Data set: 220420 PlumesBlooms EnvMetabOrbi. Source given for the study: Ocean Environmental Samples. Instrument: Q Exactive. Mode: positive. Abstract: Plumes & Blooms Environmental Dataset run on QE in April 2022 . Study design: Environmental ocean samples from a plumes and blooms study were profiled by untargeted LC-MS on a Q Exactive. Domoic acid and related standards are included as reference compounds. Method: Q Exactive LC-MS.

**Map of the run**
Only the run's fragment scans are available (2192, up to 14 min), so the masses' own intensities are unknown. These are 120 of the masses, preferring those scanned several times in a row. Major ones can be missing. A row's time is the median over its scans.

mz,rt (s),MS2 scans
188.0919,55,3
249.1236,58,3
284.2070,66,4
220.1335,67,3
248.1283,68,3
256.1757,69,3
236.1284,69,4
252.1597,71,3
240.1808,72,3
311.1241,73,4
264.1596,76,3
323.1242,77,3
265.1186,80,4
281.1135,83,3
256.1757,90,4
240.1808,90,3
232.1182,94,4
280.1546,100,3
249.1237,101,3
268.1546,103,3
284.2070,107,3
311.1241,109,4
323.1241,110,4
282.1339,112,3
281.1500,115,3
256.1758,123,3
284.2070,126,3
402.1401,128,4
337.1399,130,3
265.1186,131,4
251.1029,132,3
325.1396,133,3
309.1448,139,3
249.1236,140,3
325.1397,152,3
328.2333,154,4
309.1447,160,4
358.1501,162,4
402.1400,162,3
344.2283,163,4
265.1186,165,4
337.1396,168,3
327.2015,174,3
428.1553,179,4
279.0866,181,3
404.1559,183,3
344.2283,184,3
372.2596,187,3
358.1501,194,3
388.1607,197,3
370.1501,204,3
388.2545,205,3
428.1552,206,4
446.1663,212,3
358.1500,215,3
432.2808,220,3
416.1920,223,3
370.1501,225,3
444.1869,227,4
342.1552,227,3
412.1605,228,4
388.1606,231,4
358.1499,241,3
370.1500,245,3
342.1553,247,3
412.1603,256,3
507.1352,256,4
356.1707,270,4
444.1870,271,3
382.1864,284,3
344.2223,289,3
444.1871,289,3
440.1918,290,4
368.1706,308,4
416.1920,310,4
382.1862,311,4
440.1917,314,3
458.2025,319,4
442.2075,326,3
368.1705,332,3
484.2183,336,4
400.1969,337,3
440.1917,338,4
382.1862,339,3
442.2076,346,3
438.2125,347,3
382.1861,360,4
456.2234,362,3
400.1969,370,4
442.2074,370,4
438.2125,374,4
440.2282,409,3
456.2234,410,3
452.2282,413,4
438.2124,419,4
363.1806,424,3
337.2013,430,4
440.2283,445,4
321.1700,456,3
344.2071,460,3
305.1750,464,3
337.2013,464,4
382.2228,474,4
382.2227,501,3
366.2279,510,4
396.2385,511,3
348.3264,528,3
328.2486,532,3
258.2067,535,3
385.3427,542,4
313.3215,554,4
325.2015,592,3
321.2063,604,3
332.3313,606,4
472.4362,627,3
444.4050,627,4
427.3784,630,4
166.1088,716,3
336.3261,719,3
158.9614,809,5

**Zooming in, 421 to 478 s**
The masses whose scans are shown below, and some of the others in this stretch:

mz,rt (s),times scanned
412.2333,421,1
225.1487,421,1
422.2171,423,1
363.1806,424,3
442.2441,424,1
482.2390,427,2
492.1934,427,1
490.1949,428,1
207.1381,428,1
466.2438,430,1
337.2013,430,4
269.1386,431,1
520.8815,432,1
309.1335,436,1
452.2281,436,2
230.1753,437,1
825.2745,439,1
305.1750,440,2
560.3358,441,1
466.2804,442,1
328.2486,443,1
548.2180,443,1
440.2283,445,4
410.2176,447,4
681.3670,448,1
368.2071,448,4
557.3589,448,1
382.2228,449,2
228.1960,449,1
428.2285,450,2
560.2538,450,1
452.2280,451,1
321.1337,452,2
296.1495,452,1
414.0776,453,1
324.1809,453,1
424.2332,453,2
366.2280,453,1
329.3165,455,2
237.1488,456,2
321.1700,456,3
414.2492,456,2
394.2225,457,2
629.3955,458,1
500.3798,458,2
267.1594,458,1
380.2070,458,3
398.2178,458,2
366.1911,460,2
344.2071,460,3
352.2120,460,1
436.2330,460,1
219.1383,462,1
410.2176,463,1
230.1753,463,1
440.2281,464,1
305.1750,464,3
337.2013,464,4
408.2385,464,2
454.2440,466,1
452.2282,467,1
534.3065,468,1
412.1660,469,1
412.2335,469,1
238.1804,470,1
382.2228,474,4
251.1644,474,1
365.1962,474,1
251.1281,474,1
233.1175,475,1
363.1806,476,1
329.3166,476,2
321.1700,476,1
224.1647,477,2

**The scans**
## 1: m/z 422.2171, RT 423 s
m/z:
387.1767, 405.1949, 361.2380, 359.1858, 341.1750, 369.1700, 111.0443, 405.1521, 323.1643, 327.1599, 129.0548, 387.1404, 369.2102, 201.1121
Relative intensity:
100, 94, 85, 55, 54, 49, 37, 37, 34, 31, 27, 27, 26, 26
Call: Likely formula C22H28O7 ([M+NH4]+, ion C22H32NO7+). (p = 0.94).
Peak assignments: 111.0443 = C6H7O2+ | 129.0548 = C6H9O3+ | 201.1121 = C10H17O4+ | 323.1643 = C21H23O3+ | 327.1599 = C20H23O4+ | 341.1750 = C21H25O4+ | 359.1858 = C21H27O5+ (loss of CH5NO2) | 369.1700 = C22H25O5+ (loss of 2 H2O + NH3)

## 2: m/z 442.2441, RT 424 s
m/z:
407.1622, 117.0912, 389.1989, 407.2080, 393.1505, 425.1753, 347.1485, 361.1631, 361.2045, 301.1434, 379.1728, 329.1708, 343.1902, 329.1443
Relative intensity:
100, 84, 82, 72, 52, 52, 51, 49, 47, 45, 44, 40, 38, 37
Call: Ion formula C22H36NO8+; adduct and structure open. Another ion of the same compound would help confirm this.

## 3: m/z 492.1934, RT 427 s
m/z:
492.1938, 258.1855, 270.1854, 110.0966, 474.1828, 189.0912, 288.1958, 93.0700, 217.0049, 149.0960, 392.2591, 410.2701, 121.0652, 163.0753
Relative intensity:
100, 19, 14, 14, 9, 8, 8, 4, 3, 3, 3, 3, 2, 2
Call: Neutral losses: H2O to 474.1828. Candidate ion formulas, none certain: C28H31NO5P+ 0.67. Assuming C28H31NO5P+: assigned product ions: 474.1828 C28H29NO4P+, 288.1958 C18H26NO2+, 270.1854 C18H24NO+, 258.1855 C17H24NO+, 217.0049 C11H6O3P+, 189.0912 C12H13O2+, 163.0753 C10H11O2+, 149.0960 C10H13O+, 121.0652 C8H9O+, 110.0966 C7H12N+, 93.0700 C7H9+. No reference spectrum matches.

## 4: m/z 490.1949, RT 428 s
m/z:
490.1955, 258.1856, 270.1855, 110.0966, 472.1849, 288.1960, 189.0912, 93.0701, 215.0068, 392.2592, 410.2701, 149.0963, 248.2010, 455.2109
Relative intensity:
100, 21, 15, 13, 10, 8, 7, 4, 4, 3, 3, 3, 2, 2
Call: Neutral losses: H2O to 472.1849. Fragments with one fitting formula: 149.0963 C10H13O+, 110.0966 C7H12N+, 93.0701 C7H9+. Candidate ion formulas, none certain: C25H29N3NaO6+ 0.25; C26H37BrNO3+ 0.12. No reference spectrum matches.

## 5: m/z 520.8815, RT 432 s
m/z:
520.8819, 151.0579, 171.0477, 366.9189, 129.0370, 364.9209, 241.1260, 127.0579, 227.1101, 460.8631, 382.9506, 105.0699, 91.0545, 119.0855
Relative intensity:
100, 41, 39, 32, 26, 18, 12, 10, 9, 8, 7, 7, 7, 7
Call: Fragments with one fitting formula: 119.0855 C9H11+, 105.0699 C8H9+, 91.0545 C7H7+. No confident formula. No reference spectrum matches.

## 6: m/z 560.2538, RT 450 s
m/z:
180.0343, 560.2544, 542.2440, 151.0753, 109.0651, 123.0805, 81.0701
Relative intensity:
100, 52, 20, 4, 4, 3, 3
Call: Neutral losses: H2O to 542.2440. No confident formula. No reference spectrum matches.

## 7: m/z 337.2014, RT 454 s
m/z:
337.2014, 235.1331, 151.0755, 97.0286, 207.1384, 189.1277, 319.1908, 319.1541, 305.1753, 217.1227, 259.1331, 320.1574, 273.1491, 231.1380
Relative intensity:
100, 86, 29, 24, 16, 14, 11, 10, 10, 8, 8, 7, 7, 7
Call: Ion formula C19H29O5+; adduct and structure open. (p = 1.00).
Peak assignments: 97.0286 = C5H5O2+ | 151.0755 = C9H11O2+ (loss of C10H18O3) | 189.1277 = C13H17O+ (loss of C6H12O4) | 207.1384 = C13H19O2+ (loss of C6H10O3) | 217.1227 = C14H17O2+ (loss of C5H12O3) | 231.1380 = C15H19O2+ (loss of C4H10O3) | 235.1331 = C14H19O3+ (loss of C5H10O2) | 259.1331 = C16H19O3+ | 273.1491 = C17H21O3+ | 305.1753 = C18H25O4+ (loss of CH4O) | 319.1908 = C19H27O4+ (loss of H2O) | 337.2014 = precursor

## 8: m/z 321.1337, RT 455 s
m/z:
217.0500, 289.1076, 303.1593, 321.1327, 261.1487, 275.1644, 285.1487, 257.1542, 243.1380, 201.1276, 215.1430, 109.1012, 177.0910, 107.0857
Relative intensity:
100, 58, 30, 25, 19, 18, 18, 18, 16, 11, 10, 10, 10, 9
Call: Likely formula C17H20O6 ([M+H]+, ion C17H21O6+). (p = 0.94).
Peak assignments: 107.0857 = C8H11+ | 109.1012 = C8H13+ | 177.0910 = C11H13O2+ (loss of C6H8O4) | 201.1276 = C14H17O+ (loss of C3H4O5) | 215.1430 = C15H19O+ (loss of C2H2O5) | 217.0500 = C12H9O4+ (loss of C5H12O2) | 243.1380 = C16H19O2+ (loss of CH2O4) | 289.1076 = C16H17O5+ (loss of CH4O) | 321.1327 = precursor

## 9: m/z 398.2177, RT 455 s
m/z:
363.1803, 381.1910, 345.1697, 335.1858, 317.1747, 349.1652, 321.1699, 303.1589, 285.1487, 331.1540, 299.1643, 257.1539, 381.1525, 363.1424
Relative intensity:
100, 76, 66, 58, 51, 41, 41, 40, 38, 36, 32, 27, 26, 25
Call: Likely formula C20H28O7 ([M+NH4]+, ion C20H32NO7+). (p = 0.98).
Peak assignments: 257.1539 = C17H21O2+ | 285.1487 = C18H21O3+ | 299.1643 = C19H23O3+ | 303.1589 = C18H23O4+ | 317.1747 = C19H25O4+ | 321.1699 = C18H25O5+ (loss of C2H7NO2) | 331.1540 = C19H23O5+ | 335.1858 = C19H27O5+ (loss of CH5NO2) | 345.1697 = C20H25O5+ (loss of 2 H2O + NH3) | 349.1652 = C19H25O6+ | 363.1803 = C20H27O6+ (loss of H2O + NH3) | 381.1910 = C20H29O7+ (loss of NH3)

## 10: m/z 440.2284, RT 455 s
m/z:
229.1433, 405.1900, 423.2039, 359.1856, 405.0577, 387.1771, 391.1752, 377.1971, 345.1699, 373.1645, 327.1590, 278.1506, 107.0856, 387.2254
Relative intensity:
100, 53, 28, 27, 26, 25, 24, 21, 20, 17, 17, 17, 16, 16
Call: Likely formula C22H30O8 ([M+NH4]+, ion C22H34NO8+). (p = 0.95).
Peak assignments: 107.0856 = C8H11+ | 229.1433 = C12H21O4+ | 327.1590 = C20H23O4+ | 345.1699 = C20H25O5+ | 359.1856 = C21H27O5+ | 373.1645 = C21H25O6+ | 377.1971 = C21H29O6+ (loss of CH5NO2) | 387.2254 = C19H33NO7+• | 391.1752 = C21H27O7+

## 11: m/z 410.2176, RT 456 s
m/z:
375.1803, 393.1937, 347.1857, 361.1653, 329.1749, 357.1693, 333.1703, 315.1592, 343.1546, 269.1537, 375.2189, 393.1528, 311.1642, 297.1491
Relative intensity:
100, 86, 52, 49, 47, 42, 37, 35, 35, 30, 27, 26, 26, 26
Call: Likely formula C21H28O7 ([M+NH4]+, ion C21H32NO7+). (p = 0.95).
Peak assignments: 269.1537 = C18H21O2+ | 297.1491 = C19H21O3+ | 311.1642 = C20H23O3+ | 315.1592 = C19H23O4+ | 329.1749 = C20H25O4+ | 333.1703 = C19H25O5+ (loss of C2H7NO2) | 343.1546 = C20H23O5+ | 347.1857 = C20H27O5+ (loss of CH5NO2) | 357.1693 = C21H25O5+ (loss of 2 H2O + NH3) | 361.1653 = C20H25O6+ | 375.1803 = C21H27O6+ (loss of H2O + NH3)

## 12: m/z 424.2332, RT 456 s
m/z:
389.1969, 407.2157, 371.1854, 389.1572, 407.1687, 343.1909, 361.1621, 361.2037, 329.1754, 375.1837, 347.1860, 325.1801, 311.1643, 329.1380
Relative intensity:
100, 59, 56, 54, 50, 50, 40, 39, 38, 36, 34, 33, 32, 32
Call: Likely formula C22H30O7 ([M+NH4]+, ion C22H34NO7+). (p = 0.95).
Peak assignments: 311.1643 = C20H23O3+ | 325.1801 = C21H25O3+ | 329.1380 = C19H21O5+ | 329.1754 = C20H25O4+ | 343.1909 = C21H27O4+ | 347.1860 = C20H27O5+ (loss of C2H7NO2) | 371.1854 = C22H27O5+ (loss of 2 H2O + NH3) | 389.1969 = C22H29O6+ (loss of H2O + NH3)

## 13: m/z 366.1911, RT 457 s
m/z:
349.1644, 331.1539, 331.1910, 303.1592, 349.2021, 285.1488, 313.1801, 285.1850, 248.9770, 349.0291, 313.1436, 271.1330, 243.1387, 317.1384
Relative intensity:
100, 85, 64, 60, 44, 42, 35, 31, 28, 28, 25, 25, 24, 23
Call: Likely formula C19H24O6 ([M+NH4]+, ion C19H28NO6+). (p = 0.95).
Peak assignments: 243.1387 = C16H19O2+ (loss of C3H9NO4) | 271.1330 = C17H19O3+ | 285.1488 = C18H21O3+ | 303.1592 = C18H23O4+ (loss of CH5NO2) | 313.1436 = C19H21O4+ (loss of 2 H2O + NH3) | 317.1384 = C18H21O5+ | 331.1539 = C19H23O5+ (loss of H2O + NH3) | 349.1644 = C19H25O6+ (loss of NH3)

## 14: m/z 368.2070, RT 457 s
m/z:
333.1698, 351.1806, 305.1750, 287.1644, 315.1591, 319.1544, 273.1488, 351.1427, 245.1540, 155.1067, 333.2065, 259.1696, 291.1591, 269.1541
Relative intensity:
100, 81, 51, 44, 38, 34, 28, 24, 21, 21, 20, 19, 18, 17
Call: Likely formula C19H26O6 ([M+NH4]+, ion C19H30NO6+). (p = 0.96).
Peak assignments: 155.1067 = C9H15O2+ | 245.1540 = C16H21O2+ (loss of C3H9NO4) | 259.1696 = C17H23O2+ (loss of C2H7NO4) | 269.1541 = C18H21O2+ | 273.1488 = C17H21O3+ | 287.1644 = C18H23O3+ | 291.1591 = C17H23O4+ (loss of C2H7NO2) | 305.1750 = C18H25O4+ (loss of CH5NO2) | 315.1591 = C19H23O4+ (loss of 2 H2O + NH3) | 319.1544 = C18H23O5+ | 333.1698 = C19H25O5+ (loss of H2O + NH3) | 351.1806 = C19H27O6+ (loss of NH3)

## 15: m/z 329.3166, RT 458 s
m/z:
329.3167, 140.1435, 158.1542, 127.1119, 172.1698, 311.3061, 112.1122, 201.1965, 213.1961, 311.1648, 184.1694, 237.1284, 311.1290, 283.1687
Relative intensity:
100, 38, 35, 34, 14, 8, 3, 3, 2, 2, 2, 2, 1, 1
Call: Likely formula C19H40N2O2 ([M+H]+, ion C19H41N2O2+). (p = 0.77).
Peak assignments: 112.1122 = C7H14N+ | 127.1119 = C8H15O+ | 140.1435 = C9H18N+ (loss of C10H23NO2) | 158.1542 = C9H20NO+ (loss of C10H21NO) | 172.1698 = C10H22NO+ (loss of C9H19NO) | 184.1694 = C11H22NO+ (loss of C8H19NO) | 201.1965 = C11H25N2O+ (loss of C8H16O) | 213.1961 = C12H25N2O+ (loss of C7H16O) | 311.3061 = C19H39N2O+ (loss of H2O) | 329.3167 = precursor

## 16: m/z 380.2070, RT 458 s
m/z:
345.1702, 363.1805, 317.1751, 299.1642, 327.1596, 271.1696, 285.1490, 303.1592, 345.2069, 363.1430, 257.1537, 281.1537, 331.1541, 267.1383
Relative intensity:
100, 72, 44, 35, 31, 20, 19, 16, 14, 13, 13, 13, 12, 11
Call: Likely formula C20H26O6 ([M+NH4]+, ion C20H30NO6+). (p = 0.99).
Peak assignments: 257.1537 = C17H21O2+ (loss of C3H9NO4) | 267.1383 = C18H19O2+ | 271.1696 = C18H23O2+ (loss of C2H7NO4) | 281.1537 = C19H21O2+ | 285.1490 = C18H21O3+ | 299.1642 = C19H23O3+ | 303.1592 = C18H23O4+ (loss of C2H7NO2) | 317.1751 = C19H25O4+ (loss of CH5NO2) | 327.1596 = C20H23O4+ (loss of 2 H2O + NH3) | 331.1541 = C19H23O5+ | 345.1702 = C20H25O5+ (loss of H2O + NH3) | 363.1805 = C20H27O6+ (loss of NH3)

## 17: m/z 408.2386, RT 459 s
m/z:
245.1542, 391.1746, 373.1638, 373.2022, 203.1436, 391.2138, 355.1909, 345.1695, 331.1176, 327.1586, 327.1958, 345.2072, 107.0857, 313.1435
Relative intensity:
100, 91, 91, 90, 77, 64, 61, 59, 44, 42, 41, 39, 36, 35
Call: Likely formula C22H30O6 ([M+NH4]+, ion C22H34NO6+). (p = 0.94).
Peak assignments: 107.0857 = C8H11+ | 203.1436 = C14H19O+ | 245.1542 = C16H21O2+ (loss of C6H13NO4) | 313.1435 = C19H21O4+ | 327.1586 = C20H23O4+ | 327.1958 = C21H27O3+ | 345.1695 = C20H25O5+ | 345.2072 = C21H29O4+ (loss of CH5NO2) | 355.1909 = C22H27O4+ (loss of 2 H2O + NH3) | 373.2022 = C22H29O5+ (loss of H2O + NH3)

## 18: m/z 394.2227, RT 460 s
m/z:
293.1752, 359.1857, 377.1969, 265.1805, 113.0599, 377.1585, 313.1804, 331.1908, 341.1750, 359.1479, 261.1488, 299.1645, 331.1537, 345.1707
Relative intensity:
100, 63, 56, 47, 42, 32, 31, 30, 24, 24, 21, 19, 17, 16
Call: Likely formula C21H28O6 ([M+NH4]+, ion C21H32NO6+). (p = 0.99).
Peak assignments: 113.0599 = C6H9O2+ | 261.1488 = C16H21O3+ (loss of C5H11NO3) | 265.1805 = C16H25O3+ (loss of C5H7NO3) | 293.1752 = C17H25O4+ (loss of C4H7NO2) | 299.1645 = C19H23O3+ | 313.1804 = C20H25O3+ | 331.1537 = C19H23O5+ | 331.1908 = C20H27O4+ (loss of CH5NO2) | 341.1750 = C21H25O4+ (loss of 2 H2O + NH3) | 345.1707 = C20H25O5+ | 359.1857 = C21H27O5+ (loss of H2O + NH3) | 377.1969 = C21H29O6+ (loss of NH3)

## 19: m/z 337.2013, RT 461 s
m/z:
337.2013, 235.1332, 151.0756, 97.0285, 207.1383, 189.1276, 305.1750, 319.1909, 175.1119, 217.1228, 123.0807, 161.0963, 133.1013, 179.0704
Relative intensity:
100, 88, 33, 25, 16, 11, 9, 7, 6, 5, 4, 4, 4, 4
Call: Likely formula C19H28O5 ([M+H]+, ion C19H29O5+). (p = 0.83).
Peak assignments: 97.0285 = C5H5O2+ | 123.0807 = C8H11O+ | 133.1013 = C10H13+ | 151.0756 = C9H11O2+ (loss of C10H18O3) | 161.0963 = C11H13O+ (loss of C8H16O4) | 175.1119 = C12H15O+ (loss of C7H14O4) | 179.0704 = C10H11O3+ (loss of C9H18O2) | 189.1276 = C13H17O+ (loss of C6H12O4) | 207.1383 = C13H19O2+ (loss of C6H10O3) | 217.1228 = C14H17O2+ (loss of C5H12O3) | 235.1332 = C14H19O3+ (loss of C5H10O2) | 305.1750 = C18H25O4+ (loss of CH4O) | 319.1909 = C19H27O4+ (loss of H2O) | 337.2013 = precursor

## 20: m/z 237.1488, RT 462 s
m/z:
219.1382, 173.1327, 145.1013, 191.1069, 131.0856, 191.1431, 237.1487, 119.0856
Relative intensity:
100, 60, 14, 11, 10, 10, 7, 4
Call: Likely formula C14H20O3 ([M+H]+, ion C14H21O3+). (p = 0.97).
Peak assignments: 131.0856 = C10H11+ (loss of C4H10O3) | 145.1013 = C11H13+ (loss of C3H8O3) | 173.1327 = C13H17+ (loss of CH2O2 + H2O) | 191.1069 = C12H15O2+ (loss of C2H6O) | 191.1431 = C13H19O+ (loss of CH2O2) | 219.1382 = C14H19O2+ (loss of H2O) | 237.1487 = precursor

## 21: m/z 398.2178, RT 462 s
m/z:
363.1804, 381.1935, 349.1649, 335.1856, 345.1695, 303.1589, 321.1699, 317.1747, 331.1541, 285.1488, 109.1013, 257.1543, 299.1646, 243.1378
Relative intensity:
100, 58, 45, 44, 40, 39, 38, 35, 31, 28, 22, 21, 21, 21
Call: Likely formula C20H28O7 ([M+NH4]+, ion C20H32NO7+). (p = 0.96).
Peak assignments: 109.1013 = C8H13+ | 257.1543 = C17H21O2+ | 285.1488 = C18H21O3+ | 299.1646 = C19H23O3+ | 303.1589 = C18H23O4+ | 317.1747 = C19H25O4+ | 321.1699 = C18H25O5+ (loss of C2H7NO2) | 331.1541 = C19H23O5+ | 335.1856 = C19H27O5+ (loss of CH5NO2) | 345.1695 = C20H25O5+ (loss of 2 H2O + NH3) | 349.1649 = C19H25O6+ | 363.1804 = C20H27O6+ (loss of H2O + NH3)

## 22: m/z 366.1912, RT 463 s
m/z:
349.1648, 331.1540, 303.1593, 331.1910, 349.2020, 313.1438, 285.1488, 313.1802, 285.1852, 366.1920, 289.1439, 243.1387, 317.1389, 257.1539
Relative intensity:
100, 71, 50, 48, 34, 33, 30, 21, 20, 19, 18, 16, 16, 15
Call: Likely formula C19H24O6 ([M+NH4]+, ion C19H28NO6+). (p = 0.97).
Peak assignments: 243.1387 = C16H19O2+ (loss of C3H9NO4) | 257.1539 = C17H21O2+ (loss of C2H7NO4) | 285.1488 = C18H21O3+ | 289.1439 = C17H21O4+ (loss of C2H7NO2) | 303.1593 = C18H23O4+ (loss of CH5NO2) | 313.1438 = C19H21O4+ (loss of 2 H2O + NH3) | 317.1389 = C18H21O5+ | 331.1540 = C19H23O5+ (loss of H2O + NH3) | 349.1648 = C19H25O6+ (loss of NH3) | 366.1920 = precursor

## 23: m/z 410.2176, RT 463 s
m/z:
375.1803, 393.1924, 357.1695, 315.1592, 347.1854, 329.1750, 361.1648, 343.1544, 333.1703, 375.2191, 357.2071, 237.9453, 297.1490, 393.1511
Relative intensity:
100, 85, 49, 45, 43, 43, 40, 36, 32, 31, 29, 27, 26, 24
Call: Likely formula C21H28O7 ([M+NH4]+, ion C21H32NO7+). (p = 0.94).
Peak assignments: 297.1490 = C19H21O3+ | 315.1592 = C19H23O4+ | 329.1750 = C20H25O4+ | 333.1703 = C19H25O5+ (loss of C2H7NO2) | 343.1544 = C20H23O5+ | 347.1854 = C20H27O5+ (loss of CH5NO2) | 357.1695 = C21H25O5+ (loss of 2 H2O + NH3) | 361.1648 = C20H25O6+ | 375.1803 = C21H27O6+ (loss of H2O + NH3) | 393.1924 = C21H29O7+ (loss of NH3)

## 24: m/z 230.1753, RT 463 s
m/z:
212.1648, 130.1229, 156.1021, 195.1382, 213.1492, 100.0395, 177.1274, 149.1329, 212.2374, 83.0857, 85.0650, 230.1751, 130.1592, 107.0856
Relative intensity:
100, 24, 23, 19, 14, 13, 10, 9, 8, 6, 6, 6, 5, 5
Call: Ion formula C12H24NO3+; adduct and structure open. A better scan would help confirm this. (p = 0.98).
Peak assignments: 83.0857 = C6H11+ (loss of C6H13NO3) | 85.0650 = C5H9O+ (loss of C7H15NO2) | 100.0395 = C4H6NO2+ (loss of C8H18O) | 107.0856 = C8H11+ | 130.1229 = C7H16NO+ (loss of C5H8O2) | 130.1592 = C8H20N+ (loss of C4H4O3) | 149.1329 = C11H17+ | 156.1021 = C8H14NO2+ (loss of C4H10O) | 177.1274 = C12H17O+ (loss of 2 H2O + NH3) | 195.1382 = C12H19O2+ (loss of H2O + NH3) | 212.1648 = C12H22NO2+ (loss of H2O) | 213.1492 = C12H21O3+ (loss of NH3) | 230.1751 = precursor

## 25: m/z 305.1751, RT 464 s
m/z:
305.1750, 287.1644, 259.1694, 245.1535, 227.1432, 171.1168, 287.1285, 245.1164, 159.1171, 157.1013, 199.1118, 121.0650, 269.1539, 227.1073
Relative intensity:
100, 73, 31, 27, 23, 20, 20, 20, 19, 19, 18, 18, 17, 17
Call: Ion formula C18H25O4+; adduct and structure open. (p = 1.00).
Peak assignments: 121.0650 = C8H9O+ (loss of C10H16O3) | 157.1013 = C12H13+ (loss of C6H12O4) | 159.1171 = C12H15+ (loss of C6H10O4) | 171.1168 = C13H15+ (loss of C5H10O4) | 199.1118 = C14H15O+ (loss of C4H10O3) | 227.1073 = C15H15O2+ | 227.1432 = C16H19O+ (loss of C2H6O3) | 245.1535 = C16H21O2+ (loss of C2H4O2) | 259.1694 = C17H23O2+ (loss of CH2O2) | 269.1539 = C18H21O2+ (loss of 2 H2O) | 287.1644 = C18H23O3+ (loss of H2O) | 305.1750 = precursor

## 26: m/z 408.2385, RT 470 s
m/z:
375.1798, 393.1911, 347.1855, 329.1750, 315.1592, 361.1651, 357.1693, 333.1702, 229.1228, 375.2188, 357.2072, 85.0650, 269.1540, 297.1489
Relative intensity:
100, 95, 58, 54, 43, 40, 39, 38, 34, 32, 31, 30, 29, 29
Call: Tentative composition C22H34NO6+. (p = 0.67).
Peak assignments: 85.0650 = C5H9O+ | 229.1228 = C15H17O2+ (loss of C7H17NO4) | 297.1489 = C19H21O3+ | 315.1592 = C19H23O4+ | 329.1750 = C20H25O4+ | 333.1702 = C19H25O5+ (loss of C3H9NO) | 347.1855 = C20H27O5+ (loss of C2H7NO)

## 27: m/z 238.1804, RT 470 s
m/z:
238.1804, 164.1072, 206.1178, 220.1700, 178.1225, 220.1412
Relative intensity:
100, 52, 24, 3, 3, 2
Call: Likely formula C14H23NO2 ([M+H]+, ion C14H24NO2+). (p = 0.73).
Peak assignments: 164.1072 = C10H14NO+ (loss of C4H10O) | 178.1225 = C11H16NO+ (loss of C3H8O) | 220.1700 = C14H22NO+ (loss of H2O) | 238.1804 = precursor

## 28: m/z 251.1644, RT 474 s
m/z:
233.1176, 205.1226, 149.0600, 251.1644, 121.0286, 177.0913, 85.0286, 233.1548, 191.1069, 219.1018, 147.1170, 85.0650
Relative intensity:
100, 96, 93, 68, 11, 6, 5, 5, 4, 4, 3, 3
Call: Likely formula C15H22O3 ([M+H]+, ion C15H23O3+). (p = 0.90).
Peak assignments: 85.0286 = C4H5O2+ (loss of C11H18O) | 121.0286 = C7H5O2+ (loss of C8H18O) | 149.0600 = C9H9O2+ (loss of C6H14O) | 177.0913 = C11H13O2+ (loss of C4H10O) | 191.1069 = C12H15O2+ (loss of C3H8O) | 205.1226 = C13H17O2+ (loss of C2H6O) | 233.1548 = C15H21O2+ (loss of H2O) | 251.1644 = precursor

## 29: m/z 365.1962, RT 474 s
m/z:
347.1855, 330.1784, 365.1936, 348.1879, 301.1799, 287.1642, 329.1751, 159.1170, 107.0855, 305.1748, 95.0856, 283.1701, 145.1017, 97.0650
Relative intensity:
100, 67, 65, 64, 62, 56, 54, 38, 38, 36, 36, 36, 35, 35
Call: Neutral losses: H2O to 347.1855, 2 H2O to 329.1751, C2H4O2 to 305.1748, CH2O2 + H2O to 301.1799. Fragments with one fitting formula: 159.1170 C12H15+, 145.1017 C11H13+, 107.0855 C8H11+, 97.0650 C6H9O+, 95.0856 C7H11+. No confident formula. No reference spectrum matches.

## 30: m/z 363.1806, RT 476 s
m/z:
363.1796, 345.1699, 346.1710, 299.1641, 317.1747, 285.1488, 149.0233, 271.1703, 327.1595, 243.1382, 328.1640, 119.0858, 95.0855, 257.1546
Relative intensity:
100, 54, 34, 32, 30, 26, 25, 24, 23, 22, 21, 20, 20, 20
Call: Likely formula C20H26O6 ([M+H]+, ion C20H27O6+). (p = 0.90).
Peak assignments: 95.0855 = C7H11+ | 119.0858 = C9H11+ | 149.0233 = C8H5O3+ | 243.1382 = C16H19O2+ (loss of C4H8O4) | 257.1546 = C17H21O2+ (loss of C3H6O4) | 271.1703 = C18H23O2+ (loss of C2H4O4) | 285.1488 = C18H21O3+ (loss of C2H6O3) | 299.1641 = C19H23O3+ (loss of CH2O2 + H2O) | 317.1747 = C19H25O4+ (loss of CH2O2) | 327.1595 = C20H23O4+ (loss of 2 H2O) | 345.1699 = C20H25O5+ (loss of H2O) | 363.1796 = precursor

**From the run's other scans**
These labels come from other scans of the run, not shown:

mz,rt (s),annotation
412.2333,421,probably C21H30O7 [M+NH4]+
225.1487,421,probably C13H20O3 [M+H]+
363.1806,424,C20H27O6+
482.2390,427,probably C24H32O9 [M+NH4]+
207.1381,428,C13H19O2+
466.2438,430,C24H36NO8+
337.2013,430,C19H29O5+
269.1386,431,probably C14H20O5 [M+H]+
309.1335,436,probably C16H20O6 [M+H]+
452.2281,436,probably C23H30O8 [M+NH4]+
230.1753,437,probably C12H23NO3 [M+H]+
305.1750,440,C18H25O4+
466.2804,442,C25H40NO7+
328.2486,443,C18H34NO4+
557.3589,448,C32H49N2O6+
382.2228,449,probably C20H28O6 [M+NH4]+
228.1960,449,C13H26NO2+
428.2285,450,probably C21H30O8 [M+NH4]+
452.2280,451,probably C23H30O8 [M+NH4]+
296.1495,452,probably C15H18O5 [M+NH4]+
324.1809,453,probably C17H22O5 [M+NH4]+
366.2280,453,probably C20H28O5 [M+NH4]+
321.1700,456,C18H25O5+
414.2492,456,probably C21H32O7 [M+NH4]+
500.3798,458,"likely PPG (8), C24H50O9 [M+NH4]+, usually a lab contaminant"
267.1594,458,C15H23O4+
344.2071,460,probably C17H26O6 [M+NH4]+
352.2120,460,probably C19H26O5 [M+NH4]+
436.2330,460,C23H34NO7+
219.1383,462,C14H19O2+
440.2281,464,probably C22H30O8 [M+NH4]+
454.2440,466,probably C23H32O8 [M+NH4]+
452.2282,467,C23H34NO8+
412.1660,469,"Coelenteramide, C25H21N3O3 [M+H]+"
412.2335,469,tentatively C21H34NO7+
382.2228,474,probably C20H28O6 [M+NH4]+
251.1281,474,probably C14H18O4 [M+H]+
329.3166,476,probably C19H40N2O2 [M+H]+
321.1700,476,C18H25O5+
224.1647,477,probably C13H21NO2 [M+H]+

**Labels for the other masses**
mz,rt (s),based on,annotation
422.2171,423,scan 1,probably C22H28O7 [M+NH4]+
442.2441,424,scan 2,probably C22H36NO8+
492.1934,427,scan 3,no label
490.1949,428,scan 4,no label
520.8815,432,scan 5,no label
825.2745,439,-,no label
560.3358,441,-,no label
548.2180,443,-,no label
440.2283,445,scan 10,probably C22H30O8 [M+NH4]+
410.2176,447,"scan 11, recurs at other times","probably C21H28O7 [M+NH4]+ (perhaps background, or a peak's tail)"
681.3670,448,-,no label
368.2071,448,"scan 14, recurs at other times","probably C19H26O6 [M+NH4]+ (perhaps background, or a peak's tail)"
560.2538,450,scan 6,no label
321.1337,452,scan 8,probably C17H20O6 [M+H]+
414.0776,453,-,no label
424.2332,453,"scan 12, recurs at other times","probably C22H30O7 [M+NH4]+ (perhaps background, or a peak's tail)"
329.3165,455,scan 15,probably C19H40N2O2 [M+H]+
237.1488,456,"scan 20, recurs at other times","probably C14H20O3 [M+H]+ (perhaps background, or a peak's tail)"
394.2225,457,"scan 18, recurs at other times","probably C21H28O6 [M+NH4]+ (perhaps background, or a peak's tail)"
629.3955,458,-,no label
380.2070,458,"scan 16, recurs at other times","probably C20H26O6 [M+NH4]+ (perhaps background, or a peak's tail)"
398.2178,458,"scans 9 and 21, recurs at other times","probably C20H28O7 [M+NH4]+ (perhaps background, or a peak's tail)"
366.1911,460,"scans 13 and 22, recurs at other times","probably C19H24O6 [M+NH4]+ (perhaps background, or a peak's tail)"
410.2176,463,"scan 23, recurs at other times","probably C21H28O7 [M+NH4]+ (perhaps background, or a peak's tail)"
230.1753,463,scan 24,probably C12H24NO3+
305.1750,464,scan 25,C18H25O4+
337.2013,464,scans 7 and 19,probably C19H28O5 [M+H]+
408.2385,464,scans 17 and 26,probably C22H30O6 [M+NH4]+
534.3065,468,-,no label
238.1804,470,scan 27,probably C14H23NO2 [M+H]+
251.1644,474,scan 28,probably C15H22O3 [M+H]+
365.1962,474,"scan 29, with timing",probably [M+H]+ of the molecule that gives 382.2228 (C20H28O6)
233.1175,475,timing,probably [M+H-H2O]+ of the molecule that gives 251.1281 (C14H18O4)
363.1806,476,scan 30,probably C20H26O6 [M+H]+

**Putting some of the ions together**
- At 474 s, 2 masses probably come from one molecule, C20H28O6: 382.2228 [M+NH4]+ and 365.1962 [M+H]+.
- At 474 s, 2 masses probably come from one molecule, C14H18O4: 251.1281 [M+H]+ and 233.1175 [M+H-H2O]+.